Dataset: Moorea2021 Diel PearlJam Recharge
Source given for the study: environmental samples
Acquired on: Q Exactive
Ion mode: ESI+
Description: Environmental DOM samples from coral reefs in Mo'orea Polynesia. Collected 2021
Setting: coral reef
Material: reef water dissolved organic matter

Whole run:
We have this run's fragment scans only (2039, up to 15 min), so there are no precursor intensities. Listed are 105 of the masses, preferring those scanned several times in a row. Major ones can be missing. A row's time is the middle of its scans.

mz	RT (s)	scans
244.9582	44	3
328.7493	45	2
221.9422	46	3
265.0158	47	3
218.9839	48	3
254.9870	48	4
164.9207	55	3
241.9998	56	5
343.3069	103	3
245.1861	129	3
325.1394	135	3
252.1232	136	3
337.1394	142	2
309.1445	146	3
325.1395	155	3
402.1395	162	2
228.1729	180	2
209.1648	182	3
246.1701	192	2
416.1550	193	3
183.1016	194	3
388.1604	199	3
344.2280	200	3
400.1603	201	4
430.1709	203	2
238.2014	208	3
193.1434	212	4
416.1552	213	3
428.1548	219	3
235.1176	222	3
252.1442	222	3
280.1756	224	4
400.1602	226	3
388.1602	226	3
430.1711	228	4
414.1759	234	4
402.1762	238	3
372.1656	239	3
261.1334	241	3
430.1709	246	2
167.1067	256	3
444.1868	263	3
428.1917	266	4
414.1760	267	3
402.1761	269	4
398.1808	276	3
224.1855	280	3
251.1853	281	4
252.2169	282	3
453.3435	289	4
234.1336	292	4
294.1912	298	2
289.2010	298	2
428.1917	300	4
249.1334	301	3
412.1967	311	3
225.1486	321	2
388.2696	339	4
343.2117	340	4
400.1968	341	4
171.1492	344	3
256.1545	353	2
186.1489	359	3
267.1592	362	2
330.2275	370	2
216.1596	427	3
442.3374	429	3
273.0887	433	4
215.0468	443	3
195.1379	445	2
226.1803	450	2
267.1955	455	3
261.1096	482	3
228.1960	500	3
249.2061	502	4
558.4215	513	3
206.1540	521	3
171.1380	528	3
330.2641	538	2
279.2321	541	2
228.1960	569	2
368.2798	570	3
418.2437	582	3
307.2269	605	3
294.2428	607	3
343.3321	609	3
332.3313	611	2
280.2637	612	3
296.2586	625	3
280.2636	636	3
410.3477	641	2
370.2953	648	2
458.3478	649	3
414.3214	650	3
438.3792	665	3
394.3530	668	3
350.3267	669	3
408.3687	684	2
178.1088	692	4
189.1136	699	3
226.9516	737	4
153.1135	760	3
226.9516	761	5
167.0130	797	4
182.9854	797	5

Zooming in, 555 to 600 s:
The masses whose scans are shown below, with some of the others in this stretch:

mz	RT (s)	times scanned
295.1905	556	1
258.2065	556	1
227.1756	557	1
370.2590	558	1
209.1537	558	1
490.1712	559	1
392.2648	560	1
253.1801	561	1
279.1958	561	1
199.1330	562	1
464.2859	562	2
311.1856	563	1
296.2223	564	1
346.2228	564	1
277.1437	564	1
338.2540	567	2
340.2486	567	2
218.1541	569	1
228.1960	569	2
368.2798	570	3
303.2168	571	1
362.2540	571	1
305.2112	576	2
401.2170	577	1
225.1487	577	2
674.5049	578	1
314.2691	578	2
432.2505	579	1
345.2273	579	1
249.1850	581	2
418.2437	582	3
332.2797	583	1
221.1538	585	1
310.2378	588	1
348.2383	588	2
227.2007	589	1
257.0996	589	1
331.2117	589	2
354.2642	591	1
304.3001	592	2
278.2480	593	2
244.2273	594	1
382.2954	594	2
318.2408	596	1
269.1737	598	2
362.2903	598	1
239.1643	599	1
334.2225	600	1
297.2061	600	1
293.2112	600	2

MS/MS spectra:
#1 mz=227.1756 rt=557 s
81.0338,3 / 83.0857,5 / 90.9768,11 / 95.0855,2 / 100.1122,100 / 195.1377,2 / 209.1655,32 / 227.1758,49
Ion formula C12H23N2O2+; adduct and structure open.
Peaks: 227.1758 C12H23N2O2+ precursor | 209.1655 C12H21N2O+ loss of H2O | 100.1122 C6H14N+ | 83.0857 C6H11+

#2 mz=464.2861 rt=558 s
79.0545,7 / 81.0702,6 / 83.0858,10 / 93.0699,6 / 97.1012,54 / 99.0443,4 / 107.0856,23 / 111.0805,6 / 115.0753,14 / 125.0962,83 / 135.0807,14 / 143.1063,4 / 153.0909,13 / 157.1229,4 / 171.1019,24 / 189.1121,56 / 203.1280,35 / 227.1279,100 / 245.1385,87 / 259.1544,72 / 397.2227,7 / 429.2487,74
Likely formula C22H38O9 ([M+NH4]+, ion C22H42NO9+).
Structure candidates for C22H38O9 [M+NH4]+, most likely first: COC(=O)CCCCCCCC(=O)OCC(O)COC(=O)CCCCCCCC(=O)O (in silico), p=0.05 | COC(=O)CCCCCCCC(=O)OC(CO)COC(=O)CCCCCCCC(=O)O (in silico), p=0.04 | COC(=O)CCCCCCCC(=O)OCC(CO)OC(=O)CCCCCCCC(=O)O (in silico), p=0.04 | not listed, p=0.87
Peaks: 429.2487 C22H37O8+ loss of H2O + NH3 | 397.2227 C21H33O7+ | 259.1544 C13H23O5+ | 245.1385 C12H21O5+ | 227.1279 C12H19O4+ | 203.1280 C10H19O4+ | 189.1121 C9H17O4+ | 171.1019 C9H15O3+ | 157.1229 C9H17O2+ | 153.0909 C9H13O2+ | 135.0807 C9H11O+ | 125.0962 C8H13O+ | 115.0753 C6H11O2+ | 111.0805 C7H11O+ | 107.0856 C8H11+ | 99.0443 C5H7O2+ | 97.1012 C7H13+ | 93.0699 C7H9+ | 83.0858 C6H11+ | 81.0702 C6H9+ | 79.0545 C6H7+

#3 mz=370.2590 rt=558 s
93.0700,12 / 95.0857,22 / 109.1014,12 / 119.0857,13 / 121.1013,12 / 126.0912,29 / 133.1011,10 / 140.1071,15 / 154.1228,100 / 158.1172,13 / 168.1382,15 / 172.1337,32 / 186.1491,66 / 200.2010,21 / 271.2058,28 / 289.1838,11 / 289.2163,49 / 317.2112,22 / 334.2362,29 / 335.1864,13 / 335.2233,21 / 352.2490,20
Ion formula C20H36NO5+; adduct and structure open.
Peaks: 352.2490 C20H34NO4+ loss of H2O | 317.2112 C20H29O3+ loss of 2 H2O + NH3 | 289.2163 C19H29O2+ | 271.2058 C19H27O+ | 200.2010 C12H26NO+ | 186.1491 C10H20NO2+ | 172.1337 C9H18NO2+ | 168.1382 C10H18NO+ | 158.1172 C8H16NO2+ | 154.1228 C9H16NO+ | 133.1011 C10H13+ | 121.1013 C9H13+ | 119.0857 C9H11+ | 109.1014 C8H13+ | 95.0857 C7H11+ | 93.0700 C7H9+

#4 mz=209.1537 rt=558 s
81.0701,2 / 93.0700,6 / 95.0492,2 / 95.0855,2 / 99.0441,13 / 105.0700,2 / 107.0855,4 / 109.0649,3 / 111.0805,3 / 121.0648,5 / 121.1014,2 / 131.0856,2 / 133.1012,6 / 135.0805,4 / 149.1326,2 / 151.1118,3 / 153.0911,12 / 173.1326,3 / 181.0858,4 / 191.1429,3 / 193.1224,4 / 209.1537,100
Ion formula C13H21O2+; adduct and structure open.
Peaks: 209.1537 C13H21O2+ precursor | 193.1224 C12H17O2+ loss of CH4 | 191.1429 C13H19O+ loss of H2O | 173.1326 C13H17+ loss of 2 H2O | 153.0911 C9H13O2+ loss of C4H8 | 151.1118 C10H15O+ loss of C3H6O | 149.1326 C11H17+ loss of C2H4O2 | 135.0805 C9H11O+ loss of C4H10O | 133.1012 C10H13+ loss of C3H8O2 | 131.0856 C10H11+ | 121.1014 C9H13+ loss of C4H8O2 | 121.0648 C8H9O+ loss of C5H12O | 111.0805 C7H11O+ loss of C6H10O | 109.0649 C7H9O+ | 107.0855 C8H11+ | 105.0700 C8H9+ | 99.0441 C5H7O2+ | 95.0855 C7H11+ | 95.0492 C6H7O+ | 93.0700 C7H9+ | 81.0701 C6H9+

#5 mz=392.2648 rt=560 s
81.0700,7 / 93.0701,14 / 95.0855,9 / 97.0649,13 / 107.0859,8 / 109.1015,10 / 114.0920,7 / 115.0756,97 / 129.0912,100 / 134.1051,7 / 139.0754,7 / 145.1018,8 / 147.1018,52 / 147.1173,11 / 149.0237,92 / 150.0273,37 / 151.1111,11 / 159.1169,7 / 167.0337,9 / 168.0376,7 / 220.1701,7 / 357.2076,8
Likely formula C19H34O7 ([M+NH4]+, ion C19H38NO7+).
Peaks: 167.0337 C8H7O4+ | 159.1169 C12H15+ | 151.1111 C10H15O+ | 149.0237 C8H5O3+ | 147.1173 C11H15+ | 147.1018 C7H15O3+ | 145.1018 C11H13+ | 139.0754 C8H11O2+ | 129.0912 C7H13O2+ | 115.0756 C6H11O2+ | 109.1015 C8H13+ | 107.0859 C8H11+ | 97.0649 C6H9O+ | 95.0855 C7H11+ | 93.0701 C7H9+ | 81.0700 C6H9+

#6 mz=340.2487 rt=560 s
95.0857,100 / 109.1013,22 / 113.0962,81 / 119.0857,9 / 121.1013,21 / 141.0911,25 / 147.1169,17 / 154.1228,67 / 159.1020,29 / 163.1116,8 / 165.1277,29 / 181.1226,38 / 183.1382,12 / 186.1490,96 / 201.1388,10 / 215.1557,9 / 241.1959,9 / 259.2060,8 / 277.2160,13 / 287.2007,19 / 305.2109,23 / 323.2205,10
Ion formula C19H34NO4+; adduct and structure open.
Peaks: 305.2109 C19H29O3+ loss of H2O + NH3 | 287.2007 C19H27O2+ loss of 2 H2O + NH3 | 277.2160 C18H29O2+ loss of CH5NO2 | 259.2060 C18H27O+ | 241.1959 C18H25+ | 186.1490 C10H20NO2+ | 183.1382 C11H19O2+ | 181.1226 C11H17O2+ | 165.1277 C11H17O+ | 163.1116 C11H15O+ | 159.1020 C8H15O3+ | 154.1228 C9H16NO+ | 147.1169 C11H15+ | 141.0911 C8H13O2+ | 121.1013 C9H13+ | 119.0857 C9H11+ | 113.0962 C7H13O+ | 109.1013 C8H13+ | 95.0857 C7H11+

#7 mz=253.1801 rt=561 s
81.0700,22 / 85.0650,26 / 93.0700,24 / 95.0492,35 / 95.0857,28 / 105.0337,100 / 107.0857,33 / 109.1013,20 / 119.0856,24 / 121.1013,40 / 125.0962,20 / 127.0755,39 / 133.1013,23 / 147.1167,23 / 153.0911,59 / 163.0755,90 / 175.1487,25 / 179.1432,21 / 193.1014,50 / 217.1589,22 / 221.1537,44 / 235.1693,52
Ion formula C15H25O3+; adduct and structure open.
Peaks: 235.1693 C15H23O2+ loss of H2O | 221.1537 C14H21O2+ loss of CH4O | 217.1589 C15H21O+ loss of 2 H2O | 179.1432 C12H19O+ loss of C3H6O2 | 175.1487 C13H19+ loss of C2H6O3 | 153.0911 C9H13O2+ | 147.1167 C11H15+ | 133.1013 C10H13+ | 127.0755 C7H11O2+ | 125.0962 C8H13O+ | 121.1013 C9H13+ | 119.0856 C9H11+ | 109.1013 C8H13+ | 107.0857 C8H11+ | 105.0337 C7H5O+ | 95.0857 C7H11+ | 95.0492 C6H7O+ | 93.0700 C7H9+ | 85.0650 C5H9O+ | 81.0700 C6H9+

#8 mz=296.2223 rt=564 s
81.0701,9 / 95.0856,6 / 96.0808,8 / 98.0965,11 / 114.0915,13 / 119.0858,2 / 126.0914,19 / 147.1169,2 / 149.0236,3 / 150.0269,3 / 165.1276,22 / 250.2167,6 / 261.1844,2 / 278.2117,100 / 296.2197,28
Ion formula C17H30NO3+; adduct and structure open.
Peaks: 296.2197 C17H30NO3+ precursor | 278.2117 C17H28NO2+ loss of H2O | 250.2167 C16H28NO+ loss of CH2O2 | 165.1276 C11H17O+ | 126.0914 C7H12NO+ | 114.0915 C6H12NO+ | 98.0965 C6H12N+ | 96.0808 C6H10N+ | 95.0856 C7H11+ | 81.0701 C6H9+

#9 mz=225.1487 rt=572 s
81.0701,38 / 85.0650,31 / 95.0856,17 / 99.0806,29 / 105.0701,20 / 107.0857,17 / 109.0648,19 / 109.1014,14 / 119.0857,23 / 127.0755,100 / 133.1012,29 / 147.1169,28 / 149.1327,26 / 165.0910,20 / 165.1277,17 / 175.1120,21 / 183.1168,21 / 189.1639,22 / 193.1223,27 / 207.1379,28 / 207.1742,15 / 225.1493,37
Ion formula C13H21O3+; adduct and structure open.
Peaks: 225.1493 C13H21O3+ precursor | 207.1379 C13H19O2+ loss of H2O | 193.1223 C12H17O2+ loss of CH4O | 175.1120 C12H15O+ | 165.1277 C11H17O+ loss of C2H4O2 | 165.0910 C10H13O2+ loss of C3H8O | 149.1327 C11H17+ loss of C2H4O3 | 147.1169 C11H15+ loss of C2H6O3 | 133.1012 C10H13+ loss of C3H8O3 | 127.0755 C7H11O2+ loss of C6H10O | 119.0857 C9H11+ | 109.1014 C8H13+ | 109.0648 C7H9O+ | 107.0857 C8H11+ | 105.0701 C8H9+ | 99.0806 C6H11O+ | 95.0856 C7H11+ | 85.0650 C5H9O+ | 81.0701 C6H9+

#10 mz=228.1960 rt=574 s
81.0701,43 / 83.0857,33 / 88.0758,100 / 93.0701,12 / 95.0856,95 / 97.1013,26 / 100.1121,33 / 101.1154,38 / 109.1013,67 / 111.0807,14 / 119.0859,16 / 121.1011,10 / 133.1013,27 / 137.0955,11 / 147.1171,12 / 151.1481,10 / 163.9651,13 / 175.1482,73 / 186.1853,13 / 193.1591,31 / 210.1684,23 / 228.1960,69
Ion formula C13H26NO2+; adduct and structure open.
Peaks: 228.1960 C13H26NO2+ precursor | 193.1591 C13H21O+ loss of H2O + NH3 | 186.1853 C11H24NO+ loss of C2H2O | 175.1482 C13H19+ loss of 2 H2O + NH3 | 151.1481 C11H19+ loss of C2H7NO2 | 147.1171 C11H15+ | 133.1013 C10H13+ | 121.1011 C9H13+ | 119.0859 C9H11+ | 111.0807 C7H11O+ | 109.1013 C8H13+ | 100.1121 C6H14N+ | 97.1013 C7H13+ | 95.0856 C7H11+ | 93.0701 C7H9+ | 88.0758 C4H10NO+ | 83.0857 C6H11+ | 81.0701 C6H9+

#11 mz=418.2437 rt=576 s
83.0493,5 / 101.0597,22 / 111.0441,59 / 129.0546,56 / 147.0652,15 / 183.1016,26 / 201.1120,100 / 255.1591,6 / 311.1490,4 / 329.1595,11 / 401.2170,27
Ion formula C20H36NO8+; adduct and structure open.
Peaks: 401.2170 C20H33O8+ loss of NH3 | 329.1595 C16H25O7+ loss of C4H11NO | 255.1591 C14H23O4+ | 201.1120 C10H17O4+ | 183.1016 C10H15O3+ | 147.0652 C6H11O4+ | 129.0546 C6H9O3+ | 111.0441 C6H7O2+ | 101.0597 C5H9O2+ | 83.0493 C5H7O+

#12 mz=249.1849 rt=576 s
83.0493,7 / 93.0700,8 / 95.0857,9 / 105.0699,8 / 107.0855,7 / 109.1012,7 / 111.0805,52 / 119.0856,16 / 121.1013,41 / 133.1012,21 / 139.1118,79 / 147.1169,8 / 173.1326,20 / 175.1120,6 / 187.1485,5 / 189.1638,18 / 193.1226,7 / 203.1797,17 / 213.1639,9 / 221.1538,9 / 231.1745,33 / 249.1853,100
Likely formula C16H24O2 ([M+H]+, ion C16H25O2+).
Peaks: 249.1853 C16H25O2+ precursor | 231.1745 C16H23O+ loss of H2O | 221.1538 C14H21O2+ loss of C2H4 | 213.1639 C16H21+ loss of 2 H2O | 203.1797 C15H23+ loss of CH2O2 | 193.1226 C12H17O2+ loss of C4H8 | 189.1638 C14H21+ loss of C2H4O2 | 187.1485 C14H19+ loss of C2H6O2 | 175.1120 C12H15O+ loss of C4H10O | 173.1326 C13H17+ loss of C3H8O2 | 147.1169 C11H15+ | 139.1118 C9H15O+ | 133.1012 C10H13+ | 121.1013 C9H13+ | 119.0856 C9H11+ | 111.0805 C7H11O+ | 109.1012 C8H13+ | 107.0855 C8H11+ | 105.0699 C8H9+ | 95.0857 C7H11+ | 93.0700 C7H9+ | 83.0493 C5H7O+

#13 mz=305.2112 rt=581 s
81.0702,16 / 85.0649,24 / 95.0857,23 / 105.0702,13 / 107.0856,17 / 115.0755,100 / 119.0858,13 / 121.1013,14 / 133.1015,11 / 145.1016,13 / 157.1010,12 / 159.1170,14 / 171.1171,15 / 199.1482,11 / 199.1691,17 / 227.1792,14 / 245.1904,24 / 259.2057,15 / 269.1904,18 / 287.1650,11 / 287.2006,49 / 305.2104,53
Ion formula C19H29O3+; adduct and structure open.
Peaks: 305.2104 C19H29O3+ precursor | 287.2006 C19H27O2+ loss of H2O | 269.1904 C19H25O+ loss of 2 H2O | 259.2057 C18H27O+ loss of CH2O2 | 245.1904 C17H25O+ loss of C2H4O2 | 227.1792 C17H23+ loss of C2H6O3 | 199.1691 C12H23O2+ | 199.1482 C15H19+ | 171.1171 C13H15+ | 159.1170 C12H15+ | 157.1010 C12H13+ | 145.1016 C11H13+ | 133.1015 C10H13+ | 121.1013 C9H13+ | 119.0858 C9H11+ | 115.0755 C6H11O2+ | 107.0856 C8H11+ | 105.0702 C8H9+ | 95.0857 C7H11+ | 85.0649 C5H9O+ | 81.0702 C6H9+

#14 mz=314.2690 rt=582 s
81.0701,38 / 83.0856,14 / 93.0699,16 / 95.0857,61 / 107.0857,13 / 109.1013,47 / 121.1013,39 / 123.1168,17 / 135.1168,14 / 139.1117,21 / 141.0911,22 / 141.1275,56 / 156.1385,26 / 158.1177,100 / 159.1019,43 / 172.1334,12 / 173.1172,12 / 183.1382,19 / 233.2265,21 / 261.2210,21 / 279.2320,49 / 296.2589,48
Ion formula C18H36NO3+; adduct and structure open.
Peaks: 296.2589 C18H34NO2+ loss of H2O | 279.2320 C18H31O2+ loss of H2O + NH3 | 261.2210 C18H29O+ loss of 2 H2O + NH3 | 233.2265 C17H29+ | 183.1382 C11H19O2+ | 173.1172 C9H17O3+ | 172.1334 C9H18NO2+ | 159.1019 C8H15O3+ | 158.1177 C8H16NO2+ | 156.1385 C9H18NO+ | 141.1275 C9H17O+ | 141.0911 C8H13O2+ | 139.1117 C9H15O+ | 135.1168 C10H15+ | 123.1168 C9H15+ | 121.1013 C9H13+ | 109.1013 C8H13+ | 107.0857 C8H11+ | 95.0857 C7H11+ | 93.0699 C7H9+ | 83.0856 C6H11+ | 81.0701 C6H9+

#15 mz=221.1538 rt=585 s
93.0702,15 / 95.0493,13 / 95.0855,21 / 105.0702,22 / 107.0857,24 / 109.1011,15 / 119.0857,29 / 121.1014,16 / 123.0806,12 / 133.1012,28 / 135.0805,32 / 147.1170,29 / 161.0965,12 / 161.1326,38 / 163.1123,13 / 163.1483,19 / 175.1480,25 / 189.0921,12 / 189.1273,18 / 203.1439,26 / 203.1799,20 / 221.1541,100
Ion formula C14H21O2+; adduct and structure open.
Peaks: 221.1541 C14H21O2+ precursor | 203.1439 C14H19O+ loss of H2O | 189.1273 C13H17O+ loss of CH4O | 175.1480 C13H19+ loss of CH2O2 | 163.1483 C12H19+ loss of C2H2O2 | 163.1123 C11H15O+ loss of C3H6O | 161.1326 C12H17+ loss of C2H4O2 | 161.0965 C11H13O+ loss of C3H8O | 147.1170 C11H15+ loss of C3H6O2 | 135.0805 C9H11O+ loss of C5H10O | 133.1012 C10H13+ loss of C4H8O2 | 123.0806 C8H11O+ loss of C6H10O | 121.1014 C9H13+ | 119.0857 C9H11+ | 109.1011 C8H13+ | 107.0857 C8H11+ | 105.0702 C8H9+ | 95.0855 C7H11+ | 95.0493 C6H7O+ | 93.0702 C7H9+

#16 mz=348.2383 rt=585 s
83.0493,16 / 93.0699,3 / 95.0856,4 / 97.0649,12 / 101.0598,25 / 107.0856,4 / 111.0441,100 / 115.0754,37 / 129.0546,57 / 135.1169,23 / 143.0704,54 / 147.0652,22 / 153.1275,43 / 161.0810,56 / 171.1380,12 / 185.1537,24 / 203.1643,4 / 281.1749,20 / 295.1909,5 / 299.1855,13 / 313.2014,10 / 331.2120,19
Likely formula C17H30O6 ([M+NH4]+, ion C17H34NO6+).
Peaks: 331.2120 C17H31O6+ loss of NH3 | 313.2014 C17H29O5+ loss of H2O + NH3 | 299.1855 C16H27O5+ | 295.1909 C17H27O4+ loss of 2 H2O + NH3 | 281.1749 C16H25O4+ | 185.1537 C11H21O2+ | 171.1380 C10H19O2+ | 161.0810 C7H13O4+ | 153.1275 C10H17O+ | 147.0652 C6H11O4+ | 143.0704 C7H11O3+ | 135.1169 C10H15+ | 129.0546 C6H9O3+ | 115.0754 C6H11O2+ | 111.0441 C6H7O2+ | 107.0856 C8H11+ | 101.0598 C5H9O2+ | 97.0649 C6H9O+ | 83.0493 C5H7O+

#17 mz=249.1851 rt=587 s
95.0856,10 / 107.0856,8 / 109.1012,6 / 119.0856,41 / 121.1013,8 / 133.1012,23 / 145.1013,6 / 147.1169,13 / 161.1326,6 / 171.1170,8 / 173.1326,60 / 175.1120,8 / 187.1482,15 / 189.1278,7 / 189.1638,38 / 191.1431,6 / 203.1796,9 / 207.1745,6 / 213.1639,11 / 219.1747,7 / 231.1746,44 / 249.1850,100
Ion formula C16H25O2+; adduct and structure open.
Peaks: 249.1850 C16H25O2+ precursor | 231.1746 C16H23O+ loss of H2O | 219.1747 C15H23O+ loss of CH2O | 213.1639 C16H21+ loss of 2 H2O | 207.1745 C14H23O+ loss of C2H2O | 203.1796 C15H23+ loss of CH2O2 | 191.1431 C13H19O+ loss of C3H6O | 189.1638 C14H21+ loss of C2H4O2 | 189.1278 C13H17O+ loss of C3H8O | 187.1482 C14H19+ loss of C2H6O2 | 175.1120 C12H15O+ loss of C4H10O | 173.1326 C13H17+ loss of C3H8O2 | 171.1170 C13H15+ | 161.1326 C12H17+ loss of C4H8O2 | 147.1169 C11H15+ | 145.1013 C11H13+ | 133.1012 C10H13+ | 121.1013 C9H13+ | 119.0856 C9H11+ | 109.1012 C8H13+ | 107.0856 C8H11+ | 95.0856 C7H11+

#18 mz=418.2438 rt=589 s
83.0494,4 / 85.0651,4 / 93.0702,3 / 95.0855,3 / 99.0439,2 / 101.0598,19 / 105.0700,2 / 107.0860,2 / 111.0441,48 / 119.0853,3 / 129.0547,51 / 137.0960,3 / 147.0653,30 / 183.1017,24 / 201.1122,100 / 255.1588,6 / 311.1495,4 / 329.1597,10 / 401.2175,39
Ion formula C20H36NO8+; adduct and structure open.
Peaks: 401.2175 C20H33O8+ loss of NH3 | 329.1597 C16H25O7+ loss of C4H11NO | 255.1588 C14H23O4+ | 201.1122 C10H17O4+ | 183.1017 C10H15O3+ | 147.0653 C6H11O4+ | 129.0547 C6H9O3+ | 111.0441 C6H7O2+ | 101.0598 C5H9O2+

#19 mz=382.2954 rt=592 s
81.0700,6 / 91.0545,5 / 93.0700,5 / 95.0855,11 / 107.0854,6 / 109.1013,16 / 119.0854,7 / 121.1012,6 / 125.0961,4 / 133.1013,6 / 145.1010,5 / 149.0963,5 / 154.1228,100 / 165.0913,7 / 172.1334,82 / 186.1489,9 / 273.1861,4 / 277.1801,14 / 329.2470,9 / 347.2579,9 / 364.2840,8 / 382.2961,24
Ion formula C22H40NO4+; adduct and structure open.
Peaks: 382.2961 C22H40NO4+ precursor | 364.2840 C22H38NO3+ loss of H2O | 347.2579 C22H35O3+ loss of H2O + NH3 | 329.2470 C22H33O2+ loss of 2 H2O + NH3 | 186.1489 C10H20NO2+ | 172.1334 C9H18NO2+ | 165.0913 C10H13O2+ | 154.1228 C9H16NO+ | 149.0963 C10H13O+ | 145.1010 C11H13+ | 133.1013 C10H13+ | 125.0961 C8H13O+ | 121.1012 C9H13+ | 119.0854 C9H11+ | 109.1013 C8H13+ | 107.0854 C8H11+ | 95.0855 C7H11+ | 93.0700 C7H9+ | 91.0545 C7H7+ | 81.0700 C6H9+

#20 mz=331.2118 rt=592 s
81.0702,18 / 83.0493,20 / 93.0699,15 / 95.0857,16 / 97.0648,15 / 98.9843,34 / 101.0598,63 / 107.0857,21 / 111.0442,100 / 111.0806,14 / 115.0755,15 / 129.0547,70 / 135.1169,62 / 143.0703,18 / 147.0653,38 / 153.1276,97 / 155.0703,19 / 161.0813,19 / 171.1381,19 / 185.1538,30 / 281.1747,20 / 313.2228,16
Comes out with scan 16, and the two masses fit one molecule, C17H30O6, as [M+NH4]+ there and [M+H]+ here. The ion is then C17H31O6+.
Peaks: 281.1747 C16H25O4+ | 185.1538 C11H21O2+ | 171.1381 C10H19O2+ | 161.0813 C7H13O4+ | 155.0703 C8H11O3+ | 153.1276 C10H17O+ | 147.0653 C6H11O4+ | 143.0703 C7H11O3+ | 135.1169 C10H15+ | 129.0547 C6H9O3+ | 115.0755 C6H11O2+ | 111.0806 C7H11O+ | 111.0442 C6H7O2+ | 107.0857 C8H11+ | 101.0598 C5H9O2+ | 97.0648 C6H9O+ | 95.0857 C7H11+ | 93.0699 C7H9+ | 83.0493 C5H7O+ | 81.0702 C6H9+

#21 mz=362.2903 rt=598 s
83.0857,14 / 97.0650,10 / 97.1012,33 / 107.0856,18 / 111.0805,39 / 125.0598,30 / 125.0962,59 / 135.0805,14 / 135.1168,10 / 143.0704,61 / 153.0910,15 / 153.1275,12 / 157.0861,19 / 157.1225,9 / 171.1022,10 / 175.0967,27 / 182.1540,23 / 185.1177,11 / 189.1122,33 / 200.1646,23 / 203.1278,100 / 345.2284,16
Ion formula C19H40NO5+; adduct and structure open.
Peaks: 203.1278 C10H19O4+ | 200.1646 C11H22NO2+ | 189.1122 C9H17O4+ | 185.1177 C10H17O3+ | 182.1540 C11H20NO+ | 175.0967 C8H15O4+ | 171.1022 C9H15O3+ | 157.1225 C9H17O2+ | 157.0861 C8H13O3+ | 153.1275 C10H17O+ | 153.0910 C9H13O2+ | 143.0704 C7H11O3+ | 135.1168 C10H15+ | 135.0805 C9H11O+ | 125.0962 C8H13O+ | 125.0598 C7H9O2+ | 111.0805 C7H11O+ | 107.0856 C8H11+ | 97.1012 C7H13+ | 97.0650 C6H9O+ | 83.0857 C6H11+

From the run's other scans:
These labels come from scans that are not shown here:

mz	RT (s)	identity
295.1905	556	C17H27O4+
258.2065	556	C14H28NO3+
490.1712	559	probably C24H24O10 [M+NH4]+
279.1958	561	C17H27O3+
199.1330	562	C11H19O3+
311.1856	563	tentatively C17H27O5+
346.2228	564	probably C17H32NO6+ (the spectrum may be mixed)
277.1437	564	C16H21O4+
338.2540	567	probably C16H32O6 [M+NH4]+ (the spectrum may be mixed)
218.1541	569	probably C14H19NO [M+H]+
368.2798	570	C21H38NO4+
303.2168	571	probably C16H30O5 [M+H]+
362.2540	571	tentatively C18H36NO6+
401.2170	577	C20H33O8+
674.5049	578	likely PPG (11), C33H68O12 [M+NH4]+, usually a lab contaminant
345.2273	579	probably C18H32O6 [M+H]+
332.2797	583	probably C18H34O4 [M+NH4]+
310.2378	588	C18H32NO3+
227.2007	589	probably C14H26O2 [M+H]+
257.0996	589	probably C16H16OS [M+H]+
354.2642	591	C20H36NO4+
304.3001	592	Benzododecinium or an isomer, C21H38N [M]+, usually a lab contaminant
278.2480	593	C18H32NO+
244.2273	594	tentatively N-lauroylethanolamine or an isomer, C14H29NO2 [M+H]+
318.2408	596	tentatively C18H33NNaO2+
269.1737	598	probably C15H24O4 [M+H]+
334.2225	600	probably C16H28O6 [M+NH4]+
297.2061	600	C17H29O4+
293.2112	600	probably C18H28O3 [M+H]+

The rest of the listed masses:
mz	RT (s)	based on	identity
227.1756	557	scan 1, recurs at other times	C12H23N2O2+ (perhaps background, or a peak's tail)
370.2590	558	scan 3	C20H36NO5+
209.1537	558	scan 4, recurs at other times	C13H21O2+ (perhaps background, or a peak's tail)
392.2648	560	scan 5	probably C19H34O7 [M+NH4]+
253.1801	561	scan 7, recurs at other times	C15H25O3+ (perhaps background, or a peak's tail)
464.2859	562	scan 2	probably C22H38O9 [M+NH4]+
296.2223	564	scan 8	C17H30NO3+
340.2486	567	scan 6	C19H34NO4+
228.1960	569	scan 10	C13H26NO2+
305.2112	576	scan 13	C19H29O3+
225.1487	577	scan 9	C13H21O3+
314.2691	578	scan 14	C18H36NO3+
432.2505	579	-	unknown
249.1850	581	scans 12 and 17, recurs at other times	probably C16H24O2 [M+H]+ (perhaps background, or a peak's tail)
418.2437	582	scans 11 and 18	C20H36NO8+
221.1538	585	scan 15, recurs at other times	C14H21O2+ (perhaps background, or a peak's tail)
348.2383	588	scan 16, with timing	probably [M+NH4]+ of the molecule that gives 331.2117 (C17H30O6)
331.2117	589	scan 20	probably C17H30O6 [M+H]+
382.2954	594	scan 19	C22H40NO4+
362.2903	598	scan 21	C19H40NO5+
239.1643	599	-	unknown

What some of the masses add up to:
- At 589 s, 2 masses probably come from one molecule, C17H30O6: 331.2117 [M+H]+ and 348.2383 [M+NH4]+.